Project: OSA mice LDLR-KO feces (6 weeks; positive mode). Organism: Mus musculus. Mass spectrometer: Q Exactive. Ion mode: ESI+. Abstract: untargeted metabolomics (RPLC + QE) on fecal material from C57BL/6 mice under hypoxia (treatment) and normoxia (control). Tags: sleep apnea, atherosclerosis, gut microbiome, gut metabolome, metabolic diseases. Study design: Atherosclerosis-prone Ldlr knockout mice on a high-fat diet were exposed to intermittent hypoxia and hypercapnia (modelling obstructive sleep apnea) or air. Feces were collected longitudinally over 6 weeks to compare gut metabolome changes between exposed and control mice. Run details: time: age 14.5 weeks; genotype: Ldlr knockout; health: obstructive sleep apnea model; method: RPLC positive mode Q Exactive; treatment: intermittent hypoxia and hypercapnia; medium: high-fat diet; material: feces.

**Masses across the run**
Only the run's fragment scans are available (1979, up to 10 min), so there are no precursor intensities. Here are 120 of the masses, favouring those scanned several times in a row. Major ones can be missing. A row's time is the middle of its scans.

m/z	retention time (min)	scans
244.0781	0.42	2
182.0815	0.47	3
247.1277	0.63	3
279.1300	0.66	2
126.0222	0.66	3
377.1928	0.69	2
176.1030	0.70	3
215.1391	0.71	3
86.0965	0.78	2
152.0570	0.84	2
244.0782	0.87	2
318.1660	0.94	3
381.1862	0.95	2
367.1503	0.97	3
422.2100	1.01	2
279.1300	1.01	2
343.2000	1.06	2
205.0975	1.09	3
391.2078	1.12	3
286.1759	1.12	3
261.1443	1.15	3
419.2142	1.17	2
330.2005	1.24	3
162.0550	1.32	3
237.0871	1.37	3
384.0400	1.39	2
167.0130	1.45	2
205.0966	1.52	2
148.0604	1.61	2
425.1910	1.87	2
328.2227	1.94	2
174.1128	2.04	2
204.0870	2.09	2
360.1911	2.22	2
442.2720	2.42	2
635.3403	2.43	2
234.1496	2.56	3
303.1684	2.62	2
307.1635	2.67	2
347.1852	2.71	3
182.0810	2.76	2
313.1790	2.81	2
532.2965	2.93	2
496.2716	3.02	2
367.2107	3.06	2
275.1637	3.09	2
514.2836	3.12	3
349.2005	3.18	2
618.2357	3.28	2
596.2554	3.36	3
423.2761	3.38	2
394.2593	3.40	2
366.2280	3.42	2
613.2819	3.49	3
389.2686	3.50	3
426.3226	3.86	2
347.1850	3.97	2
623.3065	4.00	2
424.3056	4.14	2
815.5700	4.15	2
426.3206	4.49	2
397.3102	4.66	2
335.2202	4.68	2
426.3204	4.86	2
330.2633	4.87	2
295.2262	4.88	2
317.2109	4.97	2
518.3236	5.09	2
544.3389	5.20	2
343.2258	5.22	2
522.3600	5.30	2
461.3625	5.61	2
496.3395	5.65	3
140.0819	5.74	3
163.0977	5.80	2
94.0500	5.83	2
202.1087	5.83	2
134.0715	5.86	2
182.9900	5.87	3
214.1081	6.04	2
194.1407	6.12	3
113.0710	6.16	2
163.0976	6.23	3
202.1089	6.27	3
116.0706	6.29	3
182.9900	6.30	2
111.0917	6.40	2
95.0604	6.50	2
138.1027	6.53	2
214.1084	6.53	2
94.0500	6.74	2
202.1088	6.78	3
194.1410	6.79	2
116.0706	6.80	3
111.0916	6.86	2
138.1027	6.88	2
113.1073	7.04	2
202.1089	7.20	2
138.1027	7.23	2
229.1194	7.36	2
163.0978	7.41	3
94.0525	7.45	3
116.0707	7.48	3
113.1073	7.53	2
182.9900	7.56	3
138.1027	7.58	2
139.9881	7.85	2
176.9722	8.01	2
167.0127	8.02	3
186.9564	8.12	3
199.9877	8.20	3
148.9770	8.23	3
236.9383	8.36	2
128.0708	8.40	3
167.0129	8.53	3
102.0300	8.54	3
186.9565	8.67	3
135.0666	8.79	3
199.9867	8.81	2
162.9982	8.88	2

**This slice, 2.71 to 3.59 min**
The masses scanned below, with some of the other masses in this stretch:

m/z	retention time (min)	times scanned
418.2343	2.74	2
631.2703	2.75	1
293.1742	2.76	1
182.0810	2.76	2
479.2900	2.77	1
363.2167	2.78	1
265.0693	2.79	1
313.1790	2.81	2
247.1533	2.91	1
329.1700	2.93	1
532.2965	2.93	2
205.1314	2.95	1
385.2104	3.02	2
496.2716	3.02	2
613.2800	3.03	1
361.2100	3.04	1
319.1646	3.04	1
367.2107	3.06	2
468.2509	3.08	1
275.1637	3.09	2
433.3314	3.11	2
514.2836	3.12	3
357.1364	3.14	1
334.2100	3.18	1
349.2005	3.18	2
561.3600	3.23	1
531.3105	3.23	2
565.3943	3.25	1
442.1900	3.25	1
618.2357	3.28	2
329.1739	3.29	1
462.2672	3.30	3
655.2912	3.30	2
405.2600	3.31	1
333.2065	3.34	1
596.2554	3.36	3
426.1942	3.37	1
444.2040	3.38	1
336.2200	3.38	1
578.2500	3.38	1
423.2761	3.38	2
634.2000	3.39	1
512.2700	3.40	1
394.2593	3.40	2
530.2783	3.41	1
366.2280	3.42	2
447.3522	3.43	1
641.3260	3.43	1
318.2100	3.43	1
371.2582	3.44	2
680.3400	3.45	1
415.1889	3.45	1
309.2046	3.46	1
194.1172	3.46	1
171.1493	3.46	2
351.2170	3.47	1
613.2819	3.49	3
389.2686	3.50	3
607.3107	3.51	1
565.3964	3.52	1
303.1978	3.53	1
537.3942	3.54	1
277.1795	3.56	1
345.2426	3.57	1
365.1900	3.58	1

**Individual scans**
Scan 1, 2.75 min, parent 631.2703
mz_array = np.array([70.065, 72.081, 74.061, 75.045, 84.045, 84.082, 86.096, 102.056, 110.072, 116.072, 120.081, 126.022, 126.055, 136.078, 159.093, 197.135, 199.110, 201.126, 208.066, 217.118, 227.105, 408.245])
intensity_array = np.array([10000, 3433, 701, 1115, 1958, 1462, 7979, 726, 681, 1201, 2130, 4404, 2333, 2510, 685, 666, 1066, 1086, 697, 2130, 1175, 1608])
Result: By mass alone: 120.081 C8H10N+, 116.072 C5H10NO2+, 102.056 C4H8NO2+, 86.096 C5H12N+, 84.082 C5H10N+, 84.045 C4H6NO+, 75.045 C3H7O2+, 74.061 C3H8NO+, 72.081 C4H10N+, 70.065 C4H8N+.

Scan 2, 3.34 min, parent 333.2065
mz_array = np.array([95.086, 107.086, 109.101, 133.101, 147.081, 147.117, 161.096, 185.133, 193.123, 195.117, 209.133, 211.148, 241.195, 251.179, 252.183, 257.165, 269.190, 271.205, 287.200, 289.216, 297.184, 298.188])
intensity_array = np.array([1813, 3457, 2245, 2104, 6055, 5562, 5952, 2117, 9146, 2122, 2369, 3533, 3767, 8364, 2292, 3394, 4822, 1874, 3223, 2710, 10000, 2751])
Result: Ion C20H29O4+, likely [M+H]+ of C20H28O4; structure open. Confidence 0.81.
Structure candidates for C20H28O4 [M+H]+, most likely first: 0.19 CC(C)(O)c1ccc2c(c1)C(O)CC1C(C)(C(=O)O)CCCC21C | 0.81 something else
Peak assignments: 95.086 = C7H11+ | 107.086 = C8H11+ | 109.101 = C8H13+ | 133.101 = C10H13+ | 147.081 = C10H11O+ | 147.117 = C11H15+ | 161.096 = C11H13O+ | 185.133 = C14H17+ | 193.123 = C12H17O2+ | 211.148 = C16H19+ | 241.195 = C18H25+ | 251.179 = C19H23+ | 269.190 = C19H25O+ | 271.205 = C19H27O+ | 287.200 = C19H27O2+ | 289.216 = C19H29O2+ | 297.184 = C20H25O2+

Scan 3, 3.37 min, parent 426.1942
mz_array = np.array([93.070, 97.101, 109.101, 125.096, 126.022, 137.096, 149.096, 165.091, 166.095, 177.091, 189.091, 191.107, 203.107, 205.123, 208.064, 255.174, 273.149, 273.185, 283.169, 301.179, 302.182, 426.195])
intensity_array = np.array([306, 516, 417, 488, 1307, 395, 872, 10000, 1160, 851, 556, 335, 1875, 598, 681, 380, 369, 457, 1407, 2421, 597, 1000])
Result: Ion C21H32NO6S+, likely [M+H]+ of C21H31NO6S; structure open. Confidence 0.83.
Peak assignments: 97.101 = C7H13+ | 109.101 = C8H13+ | 125.096 = C8H13O+ | 126.022 = C2H8NO3S+ | 149.096 = C10H13O+ | 165.091 = C10H13O2+ | 177.091 = C11H13O2+ | 189.091 = C12H13O2+ | 203.107 = C13H15O2+ | 205.123 = C13H17O2+ | 208.064 = C7H14NO4S+ | 273.185 = C18H25O2+ | 283.169 = C19H23O2+ | 301.179 = C19H25O3+ | 426.195 = C21H32NO6S+ precursor

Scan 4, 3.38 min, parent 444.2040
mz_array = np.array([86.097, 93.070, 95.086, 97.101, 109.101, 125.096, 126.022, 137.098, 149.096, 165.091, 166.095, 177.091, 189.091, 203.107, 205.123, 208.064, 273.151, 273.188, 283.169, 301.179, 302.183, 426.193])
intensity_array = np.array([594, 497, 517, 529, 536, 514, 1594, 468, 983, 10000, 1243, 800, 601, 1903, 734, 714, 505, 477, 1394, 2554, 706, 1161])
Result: Neutral losses: H2O to 426.193. By mass alone: 109.101 C8H13+, 97.101 C7H13+, 95.086 C7H11+, 86.097 C5H12N+.

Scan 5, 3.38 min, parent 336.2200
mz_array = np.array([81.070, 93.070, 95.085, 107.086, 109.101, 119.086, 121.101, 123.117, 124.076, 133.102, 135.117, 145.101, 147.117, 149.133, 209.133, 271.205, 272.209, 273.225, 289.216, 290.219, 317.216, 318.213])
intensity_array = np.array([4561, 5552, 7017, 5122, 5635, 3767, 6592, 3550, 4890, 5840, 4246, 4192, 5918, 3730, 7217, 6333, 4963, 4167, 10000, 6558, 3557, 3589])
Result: By mass alone: 149.133 C11H17+, 147.117 C11H15+, 145.101 C11H13+, 135.117 C10H15+, 133.102 C10H13+, 123.117 C9H15+, 121.101 C9H13+, 119.086 C9H11+, 109.101 C8H13+, 107.086 C8H11+, 95.085 C7H11+, 93.070 C7H9+, 81.070 C6H9+.

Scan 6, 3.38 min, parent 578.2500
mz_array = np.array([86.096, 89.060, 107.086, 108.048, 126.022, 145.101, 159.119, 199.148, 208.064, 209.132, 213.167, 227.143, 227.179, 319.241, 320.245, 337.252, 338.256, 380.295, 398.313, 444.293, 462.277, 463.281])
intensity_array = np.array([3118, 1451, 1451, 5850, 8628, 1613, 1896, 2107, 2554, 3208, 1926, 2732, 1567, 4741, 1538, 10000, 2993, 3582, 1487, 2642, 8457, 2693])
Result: Tentative composition C26H44NO9S2+. A better scan would help confirm this. Confidence 0.62.
Structure candidates, most likely first: 0.11 3-Sulfocholyltaurine, CC(CCC(=O)NCCS(=O)(=O)O)C1CCC2C3C(O)CC4CC(OS(=O)(=O)O)CCC4(C)C3CC(O)C12C as [M+H-H2O]+ | 0.04 CC(CCC(=O)NCCS(=O)(=O)O)C1CCC2C3C(OS(=O)(=O)O)CC4CC(O)CCC4(C)C3CC(O)C12C as [M+H-H2O]+ | 0.03 CC(CCC(=O)NCCS(=O)(=O)O)C1CCC2C3C(O)C=C4CC(OS(=O)(=O)O)CCC4(C)C3CCC12C as [M+H]+ | 0.82 something else
Peak assignments: 86.096 = C5H12N+ | 89.060 = C4H9O2+ | 107.086 = C8H11+ | 108.048 = C3H10NOS+ | 126.022 = C2H8NO3S+ | 145.101 = C11H13+ | 199.148 = C15H19+ | 208.064 = C7H14NO4S+ | 209.132 = C16H17+ | 213.167 = C13H25S+ | 227.143 = C16H19O+ | 227.179 = C17H23+ | 319.241 = C24H31+ | 337.252 = C24H33O+ | 444.293 = C23H42NO7+

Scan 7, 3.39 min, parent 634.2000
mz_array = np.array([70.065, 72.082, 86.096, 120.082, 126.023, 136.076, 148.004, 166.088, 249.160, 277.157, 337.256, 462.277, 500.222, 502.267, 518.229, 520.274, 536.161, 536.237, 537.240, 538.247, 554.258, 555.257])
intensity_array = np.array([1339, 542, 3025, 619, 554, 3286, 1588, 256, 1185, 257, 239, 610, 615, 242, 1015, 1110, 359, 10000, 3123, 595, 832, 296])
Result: By mass alone: 86.096 C5H12N+, 72.082 C4H10N+, 70.065 C4H8N+.

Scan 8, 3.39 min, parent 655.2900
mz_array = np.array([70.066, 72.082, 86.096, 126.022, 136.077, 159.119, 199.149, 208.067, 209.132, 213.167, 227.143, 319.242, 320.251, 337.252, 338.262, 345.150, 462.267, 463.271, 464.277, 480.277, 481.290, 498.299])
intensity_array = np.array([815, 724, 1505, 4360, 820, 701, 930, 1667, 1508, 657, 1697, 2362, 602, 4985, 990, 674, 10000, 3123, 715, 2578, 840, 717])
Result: Ion C28H51N2O11S2+, likely [M+NH4]+ of C28H47NO11S2; structure open. Confidence 0.75. Likely class: Steroids and steroid derivatives.
Peak assignments: 70.066 = C4H8N+ | 72.082 = C4H10N+ | 86.096 = C5H12N+ | 126.022 = C2H8NO3S+ | 199.149 = C15H19+ | 213.167 = C13H25S+ | 227.143 = C16H19O+

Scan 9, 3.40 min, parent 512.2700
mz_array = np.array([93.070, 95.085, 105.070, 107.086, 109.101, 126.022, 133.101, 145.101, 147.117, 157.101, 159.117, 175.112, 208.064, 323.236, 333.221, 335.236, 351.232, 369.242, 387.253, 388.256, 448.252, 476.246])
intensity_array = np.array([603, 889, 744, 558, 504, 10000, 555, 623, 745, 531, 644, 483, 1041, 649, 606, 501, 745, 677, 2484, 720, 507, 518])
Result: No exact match. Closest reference: taurohyocholic acid, CC(CCC(=O)NCCS(=O)(=O)O)C1CCC2C3C(O)C(O)C4CC(O)CCC4(C)C3CCC12C ([M+H-2H2O]+ 480.2778), shifted by +31.9898 (+O2). That gives C26H42NO7S+. Likely change: two more oxygens. The formula is firmer than the structure.
Peak assignments: 93.070 = C7H9+ | 95.085 = C7H11+ | 105.070 = C8H9+ | 107.086 = C8H11+ | 109.101 = C8H13+ | 126.022 = C2H8NO3S+ | 133.101 = C10H13+ | 145.101 = C11H13+ | 147.117 = C11H15+ | 157.101 = C12H13+ | 159.117 = C12H15+ | 175.112 = C12H15O+ | 208.064 = C7H14NO4S+ | 351.232 = C24H31O2+ | 369.242 = C24H33O3+ | 387.253 = C24H35O4+

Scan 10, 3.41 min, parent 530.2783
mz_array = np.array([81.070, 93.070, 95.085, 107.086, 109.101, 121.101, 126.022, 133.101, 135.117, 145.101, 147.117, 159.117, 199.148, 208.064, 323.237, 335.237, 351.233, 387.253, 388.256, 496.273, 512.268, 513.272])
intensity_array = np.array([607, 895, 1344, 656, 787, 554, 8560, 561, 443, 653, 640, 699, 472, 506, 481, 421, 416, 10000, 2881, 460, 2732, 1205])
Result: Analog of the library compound (CC(CCC(=O)NCCS(=O)(=O)O)C1CCC2C3C=CC4CC(=O)CCC4(C)C3CC(O)C12C); mass difference +34.0055, +H2O2. So [M+H]+ of C26H43NO8S. The link is tentative.
Peak assignments: 81.070 = C6H9+ | 93.070 = C7H9+ | 95.085 = C7H11+ | 107.086 = C8H11+ | 109.101 = C8H13+ | 121.101 = C9H13+ | 126.022 = C2H8NO3S+ | 133.101 = C10H13+ | 145.101 = C11H13+ | 147.117 = C11H15+ | 159.117 = C12H15+ | 199.148 = C15H19+ | 208.064 = C7H14NO4S+ | 335.237 = C24H31O+ | 387.253 = C24H35O4+ | 512.268 = C26H42NO7S+

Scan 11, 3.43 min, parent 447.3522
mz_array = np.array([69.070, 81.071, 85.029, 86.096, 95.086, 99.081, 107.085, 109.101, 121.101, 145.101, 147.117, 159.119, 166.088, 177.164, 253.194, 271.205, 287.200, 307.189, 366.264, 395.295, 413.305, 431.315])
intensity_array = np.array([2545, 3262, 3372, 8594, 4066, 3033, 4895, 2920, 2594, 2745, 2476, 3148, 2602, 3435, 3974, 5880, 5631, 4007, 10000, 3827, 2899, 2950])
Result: By mass alone: 147.117 C11H15+, 145.101 C11H13+, 121.101 C9H13+, 109.101 C8H13+, 107.085 C8H11+, 95.086 C7H11+, 86.096 C5H12N+, 85.029 C4H5O2+, 81.071 C6H9+, 69.070 C5H9+.

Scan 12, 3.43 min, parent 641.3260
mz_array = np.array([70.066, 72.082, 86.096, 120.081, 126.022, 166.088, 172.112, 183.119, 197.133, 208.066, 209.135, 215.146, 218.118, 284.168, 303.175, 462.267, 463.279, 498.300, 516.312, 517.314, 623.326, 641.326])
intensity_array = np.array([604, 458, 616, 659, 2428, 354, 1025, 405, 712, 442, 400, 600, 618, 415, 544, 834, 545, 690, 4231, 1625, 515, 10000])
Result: By mass alone: 172.112 C12H14N+, 120.081 C8H10N+, 86.096 C5H12N+, 72.082 C4H10N+, 70.066 C4H8N+.

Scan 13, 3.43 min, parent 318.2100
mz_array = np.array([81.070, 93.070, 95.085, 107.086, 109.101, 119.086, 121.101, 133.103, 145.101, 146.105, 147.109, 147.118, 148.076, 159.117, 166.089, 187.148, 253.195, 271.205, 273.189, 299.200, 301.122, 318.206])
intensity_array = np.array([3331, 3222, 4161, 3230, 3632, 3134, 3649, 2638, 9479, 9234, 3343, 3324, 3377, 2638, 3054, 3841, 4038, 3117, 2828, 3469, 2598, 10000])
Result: Neutral losses: CH3NO to 273.189. By mass alone: 109.101 C8H13+, 107.086 C8H11+, 95.085 C7H11+, 93.070 C7H9+, 81.070 C6H9+.

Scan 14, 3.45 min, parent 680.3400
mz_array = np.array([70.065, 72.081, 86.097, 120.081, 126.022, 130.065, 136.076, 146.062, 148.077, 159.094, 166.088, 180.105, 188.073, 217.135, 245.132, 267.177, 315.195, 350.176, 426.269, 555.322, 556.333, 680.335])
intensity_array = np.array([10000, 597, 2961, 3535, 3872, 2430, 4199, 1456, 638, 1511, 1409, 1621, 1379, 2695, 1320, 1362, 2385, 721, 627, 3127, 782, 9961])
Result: By mass alone: 130.065 C9H8N+, 120.081 C8H10N+, 86.097 C5H12N+, 72.081 C4H10N+, 70.065 C4H8N+.

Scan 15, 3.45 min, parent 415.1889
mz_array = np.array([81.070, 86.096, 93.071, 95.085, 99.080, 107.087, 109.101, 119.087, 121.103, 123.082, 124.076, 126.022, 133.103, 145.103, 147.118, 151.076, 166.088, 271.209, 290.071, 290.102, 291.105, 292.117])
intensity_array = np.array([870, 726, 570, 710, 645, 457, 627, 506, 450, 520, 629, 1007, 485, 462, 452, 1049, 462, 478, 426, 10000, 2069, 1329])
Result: Tentative composition C22H32KO5+. This ion alone may not settle the call. Much of the strong signal is not assigned to this ion.

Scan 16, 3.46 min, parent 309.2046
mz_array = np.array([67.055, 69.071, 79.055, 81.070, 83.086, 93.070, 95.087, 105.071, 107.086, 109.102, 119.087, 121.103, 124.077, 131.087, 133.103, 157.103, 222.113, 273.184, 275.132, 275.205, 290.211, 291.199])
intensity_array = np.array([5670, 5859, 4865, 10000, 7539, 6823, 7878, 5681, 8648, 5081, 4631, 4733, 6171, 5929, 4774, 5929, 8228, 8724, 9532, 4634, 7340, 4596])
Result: Tentative composition C18H29O4+. Confidence 0.79.
Peak assignments: 67.055 = C5H7+ | 69.071 = C5H9+ | 79.055 = C6H7+ | 81.070 = C6H9+ | 83.086 = C6H11+ | 93.070 = C7H9+ | 95.087 = C7H11+ | 105.071 = C8H9+ | 107.086 = C8H11+ | 109.102 = C8H13+ | 119.087 = C9H11+ | 273.184 = C18H25O2+

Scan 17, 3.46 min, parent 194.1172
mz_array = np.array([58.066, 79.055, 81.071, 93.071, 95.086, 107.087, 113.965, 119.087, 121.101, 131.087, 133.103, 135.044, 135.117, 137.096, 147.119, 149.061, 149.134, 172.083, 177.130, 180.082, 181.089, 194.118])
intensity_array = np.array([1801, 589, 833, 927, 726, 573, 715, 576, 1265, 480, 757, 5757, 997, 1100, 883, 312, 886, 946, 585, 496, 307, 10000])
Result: Ion C11H16NO2+, likely [M+H]+ of C11H15NO2; structure open. Confidence 0.82.
Peak assignments: 58.066 = C3H8N+ | 79.055 = C6H7+ | 81.071 = C6H9+ | 93.071 = C7H9+ | 95.086 = C7H11+ | 107.087 = C8H11+ | 119.087 = C9H11+ | 121.101 = C9H13+ | 131.087 = C10H11+ | 135.044 = C8H7O2+ | 135.117 = C10H15+ | 137.096 = C9H13O+ | 149.061 = C9H9O2+ | 194.118 = C11H16NO2+ precursor

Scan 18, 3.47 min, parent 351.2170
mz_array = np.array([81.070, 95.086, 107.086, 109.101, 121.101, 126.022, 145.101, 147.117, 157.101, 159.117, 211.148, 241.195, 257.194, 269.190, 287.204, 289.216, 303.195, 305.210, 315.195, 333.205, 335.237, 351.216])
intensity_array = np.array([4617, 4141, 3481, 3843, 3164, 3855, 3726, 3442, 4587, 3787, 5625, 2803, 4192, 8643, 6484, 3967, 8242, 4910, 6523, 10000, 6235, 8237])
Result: Ion C20H31O5+, likely [M+H]+ of C20H30O5; structure open. Confidence 0.94.
Peak assignments: 81.070 = C6H9+ | 95.086 = C7H11+ | 107.086 = C8H11+ | 109.101 = C8H13+ | 121.101 = C9H13+ | 145.101 = C11H13+ | 147.117 = C11H15+ | 157.101 = C12H13+ | 159.117 = C12H15+ | 241.195 = C18H25+ | 269.190 = C19H25O+ | 289.216 = C19H29O2+ | 303.195 = C19H27O3+ | 305.210 = C19H29O3+ | 315.195 = C20H27O3+ | 333.205 = C20H29O4+ | 351.216 = C20H31O5+ precursor

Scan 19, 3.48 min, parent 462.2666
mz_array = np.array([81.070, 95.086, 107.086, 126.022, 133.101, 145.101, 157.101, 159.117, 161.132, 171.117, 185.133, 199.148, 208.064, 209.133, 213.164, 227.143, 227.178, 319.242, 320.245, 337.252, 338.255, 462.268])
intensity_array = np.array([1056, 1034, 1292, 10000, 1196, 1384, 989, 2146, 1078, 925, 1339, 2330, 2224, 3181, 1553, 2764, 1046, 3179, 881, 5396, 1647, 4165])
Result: Tentative composition C26H40NO4S+. Confidence 0.64.
Peak assignments: 81.070 = C6H9+ | 95.086 = C7H11+ | 107.086 = C8H11+ | 126.022 = C2H8NO3S+ | 133.101 = C10H13+ | 145.101 = C11H13+ | 157.101 = C12H13+ | 159.117 = C12H15+ | 161.132 = C12H17+ | 171.117 = C13H15+ | 185.133 = C14H17+ | 199.148 = C15H19+ | 208.064 = C7H14NO4S+ | 209.133 = C16H17+ | 213.164 = C16H21+ | 227.143 = C16H19O+ | 227.178 = C17H23+ | 319.242 = C24H31+ | 337.252 = C24H33O+ | 462.268 = C26H40NO4S+ precursor

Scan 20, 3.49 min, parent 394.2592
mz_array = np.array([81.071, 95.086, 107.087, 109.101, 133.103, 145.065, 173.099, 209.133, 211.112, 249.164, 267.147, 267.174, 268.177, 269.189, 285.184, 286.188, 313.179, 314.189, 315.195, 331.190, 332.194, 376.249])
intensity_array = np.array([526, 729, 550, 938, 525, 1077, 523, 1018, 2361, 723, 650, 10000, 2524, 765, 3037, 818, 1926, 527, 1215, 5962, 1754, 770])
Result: Composition C22H36NO5+; not identified further. Confidence 0.99. Likely class: Prenol lipids.
Peak assignments: 81.071 = C6H9+ | 95.086 = C7H11+ | 107.087 = C8H11+ | 109.101 = C8H13+ | 145.065 = C10H9O+ | 209.133 = C16H17+ | 211.112 = C15H15O+ | 249.164 = C19H21+ | 267.174 = C19H23O+ | 269.189 = C19H25O+ | 285.184 = C19H25O2+ | 313.179 = C20H25O3+ | 315.195 = C20H27O3+ | 331.190 = C20H27O4+ | 376.249 = C22H34NO4+

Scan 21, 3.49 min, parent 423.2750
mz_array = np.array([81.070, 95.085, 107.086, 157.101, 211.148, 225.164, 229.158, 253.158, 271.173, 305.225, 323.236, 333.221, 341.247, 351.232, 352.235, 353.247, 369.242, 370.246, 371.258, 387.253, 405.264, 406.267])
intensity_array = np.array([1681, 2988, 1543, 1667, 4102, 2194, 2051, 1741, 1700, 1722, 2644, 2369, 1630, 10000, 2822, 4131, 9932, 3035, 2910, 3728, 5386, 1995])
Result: Level 3: related to the [M+H]+ ion of 3-alpha-7-beta-12-keto, CC(CCC(=O)O)C1CCC2C3C(O)CC4CC(O)CCC4(C)C3CC(=O)C12C, with +O (+15.9949 Da). Likely C24H38O6, observed as [M+H]+. The scaffold is a hypothesis.
Peak assignments: 81.070 = C6H9+ | 95.085 = C7H11+ | 107.086 = C8H11+ | 157.101 = C12H13+ | 211.148 = C16H19+ | 225.164 = C17H21+ | 229.158 = C16H21O+ | 323.236 = C23H31O+ | 333.221 = C24H29O+ | 341.247 = C23H33O2+ | 351.232 = C24H31O2+ | 369.242 = C24H33O3+ | 387.253 = C24H35O4+ | 405.264 = C24H37O5+

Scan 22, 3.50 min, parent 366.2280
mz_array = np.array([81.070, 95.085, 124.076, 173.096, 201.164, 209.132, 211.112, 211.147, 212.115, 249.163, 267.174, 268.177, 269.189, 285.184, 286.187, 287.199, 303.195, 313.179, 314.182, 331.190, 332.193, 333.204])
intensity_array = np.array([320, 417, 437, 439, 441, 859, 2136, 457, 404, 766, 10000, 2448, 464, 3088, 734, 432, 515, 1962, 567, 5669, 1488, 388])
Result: Ion C20H32NO5+, likely [M+NH4]+ of C20H28O5; structure open. Confidence 0.94. Likely class: Prenol lipids.
Peak assignments: 95.085 = C7H11+ | 173.096 = C12H13O+ | 201.164 = C15H21+ | 249.163 = C19H21+ | 267.174 = C19H23O+ | 269.189 = C19H25O+ | 285.184 = C19H25O2+ | 287.199 = C19H27O2+ | 303.195 = C19H27O3+ | 313.179 = C20H25O3+ | 331.190 = C20H27O4+

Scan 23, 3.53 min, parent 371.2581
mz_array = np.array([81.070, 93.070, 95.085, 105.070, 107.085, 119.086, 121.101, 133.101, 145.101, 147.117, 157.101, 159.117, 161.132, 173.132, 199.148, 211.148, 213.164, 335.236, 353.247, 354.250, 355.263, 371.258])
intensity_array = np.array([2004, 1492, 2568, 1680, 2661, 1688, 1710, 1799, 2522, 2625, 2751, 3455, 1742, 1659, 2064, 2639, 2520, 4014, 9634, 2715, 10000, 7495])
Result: Composition C24H35O3+; not identified further. May be an in-source fragment. Confidence 1.00.
Peak assignments: 81.070 = C6H9+ | 93.070 = C7H9+ | 95.085 = C7H11+ | 105.070 = C8H9+ | 107.085 = C8H11+ | 119.086 = C9H11+ | 121.101 = C9H13+ | 133.101 = C10H13+ | 145.101 = C11H13+ | 147.117 = C11H15+ | 157.101 = C12H13+ | 159.117 = C12H15+ | 161.132 = C12H17+ | 173.132 = C13H17+ | 199.148 = C15H19+ | 211.148 = C16H19+ | 213.164 = C16H21+ | 335.236 = C24H31O+ | 353.247 = C24H33O2+ | 371.258 = C24H35O3+ precursor

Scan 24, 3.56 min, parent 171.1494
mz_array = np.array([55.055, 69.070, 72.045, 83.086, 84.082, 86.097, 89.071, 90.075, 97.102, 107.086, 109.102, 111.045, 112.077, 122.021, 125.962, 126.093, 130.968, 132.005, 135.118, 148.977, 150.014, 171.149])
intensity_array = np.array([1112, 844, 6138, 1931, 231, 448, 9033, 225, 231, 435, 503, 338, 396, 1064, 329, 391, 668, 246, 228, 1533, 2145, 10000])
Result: Tentatively 3-Cyclohexyl-1,1-dimethylurea, CN(C)C(=O)NC1CCCCC1 (C9H18N2O, [M+H]+). Confidence 0.62.
Structure candidates for C9H18N2O [M+H]+, most likely first: 0.62 3-Cyclohexyl-1,1-dimethylurea, CN(C)C(=O)NC1CCCCC1 | 0.38 something else
Peak assignments: 55.055 = C4H7+ | 69.070 = C5H9+ | 72.045 = C3H6NO+ | 83.086 = C6H11+ | 86.097 = C5H12N+ | 89.071 = C3H9N2O+ | 107.086 = C8H11+ | 109.102 = C8H13+ | 112.077 = C6H10NO+ | 171.149 = C9H19N2O+ precursor

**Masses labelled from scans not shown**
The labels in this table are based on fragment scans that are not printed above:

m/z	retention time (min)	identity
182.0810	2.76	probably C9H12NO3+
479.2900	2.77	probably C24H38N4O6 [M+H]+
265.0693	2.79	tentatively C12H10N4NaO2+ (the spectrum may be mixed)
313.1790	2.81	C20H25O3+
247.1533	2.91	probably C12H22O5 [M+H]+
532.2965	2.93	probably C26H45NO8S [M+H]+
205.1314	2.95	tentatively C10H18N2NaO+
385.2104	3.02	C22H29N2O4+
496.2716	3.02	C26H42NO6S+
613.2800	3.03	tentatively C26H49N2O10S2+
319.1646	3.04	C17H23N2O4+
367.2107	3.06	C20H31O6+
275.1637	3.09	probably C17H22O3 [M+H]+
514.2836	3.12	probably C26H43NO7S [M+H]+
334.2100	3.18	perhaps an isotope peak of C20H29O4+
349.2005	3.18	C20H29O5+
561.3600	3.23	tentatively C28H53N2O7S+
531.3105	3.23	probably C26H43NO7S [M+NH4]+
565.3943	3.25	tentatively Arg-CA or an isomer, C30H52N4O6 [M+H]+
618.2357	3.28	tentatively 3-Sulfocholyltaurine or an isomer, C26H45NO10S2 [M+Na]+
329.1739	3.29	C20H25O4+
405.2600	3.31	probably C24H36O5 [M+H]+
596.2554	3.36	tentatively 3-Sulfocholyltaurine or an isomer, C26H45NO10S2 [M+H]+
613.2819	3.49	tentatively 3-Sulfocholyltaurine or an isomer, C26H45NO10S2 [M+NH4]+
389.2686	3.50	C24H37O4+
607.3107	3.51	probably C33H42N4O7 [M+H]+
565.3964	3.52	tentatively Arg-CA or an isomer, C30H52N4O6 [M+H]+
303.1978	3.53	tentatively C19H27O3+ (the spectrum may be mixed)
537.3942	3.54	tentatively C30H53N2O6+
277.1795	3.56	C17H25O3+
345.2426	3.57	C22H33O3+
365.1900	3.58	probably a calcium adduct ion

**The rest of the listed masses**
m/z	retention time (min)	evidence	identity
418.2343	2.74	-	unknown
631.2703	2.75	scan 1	unknown
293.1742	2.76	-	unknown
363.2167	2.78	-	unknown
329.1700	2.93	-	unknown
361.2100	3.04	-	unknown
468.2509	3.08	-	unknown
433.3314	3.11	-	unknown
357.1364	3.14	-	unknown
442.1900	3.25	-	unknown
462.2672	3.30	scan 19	tentatively C26H40NO4S+
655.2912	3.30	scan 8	probably C28H47NO11S2 [M+NH4]+
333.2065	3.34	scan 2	probably C20H28O4 [M+H]+
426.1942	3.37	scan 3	probably C21H31NO6S [M+H]+
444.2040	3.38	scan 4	unknown
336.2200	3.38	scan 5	unknown
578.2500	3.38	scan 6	tentatively C26H44NO9S2+
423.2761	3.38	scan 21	probably C24H38O6 [M+H]+
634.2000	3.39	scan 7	unknown
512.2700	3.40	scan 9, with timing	probably [M+H-H2O]+ of the molecule that gives 530.2783 (C26H43NO8S)
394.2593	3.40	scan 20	C22H36NO5+
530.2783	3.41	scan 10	probably C26H43NO8S [M+H]+
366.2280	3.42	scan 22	probably C20H28O5 [M+NH4]+
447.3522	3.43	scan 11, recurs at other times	unknown (perhaps background, or a peak's tail)
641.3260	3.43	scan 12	unknown
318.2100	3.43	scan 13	unknown
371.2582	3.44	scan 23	C24H35O3+
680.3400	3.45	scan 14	unknown
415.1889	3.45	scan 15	tentatively C22H32KO5+ (the spectrum may be mixed)
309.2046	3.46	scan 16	tentatively C18H29O4+
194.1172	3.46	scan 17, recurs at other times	probably C11H15NO2 [M+H]+ (perhaps background, or a peak's tail)
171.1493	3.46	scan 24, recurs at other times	tentatively 3-Cyclohexyl-1,1-dimethylurea, C9H18N2O [M+H]+ (perhaps background, or a peak's tail)
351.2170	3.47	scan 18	probably C20H30O5 [M+H]+

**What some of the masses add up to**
- At 3.41 min, 2 masses probably come from one molecule, C26H43NO8S: 530.2783 [M+H]+ and 512.2700 [M+H-H2O]+.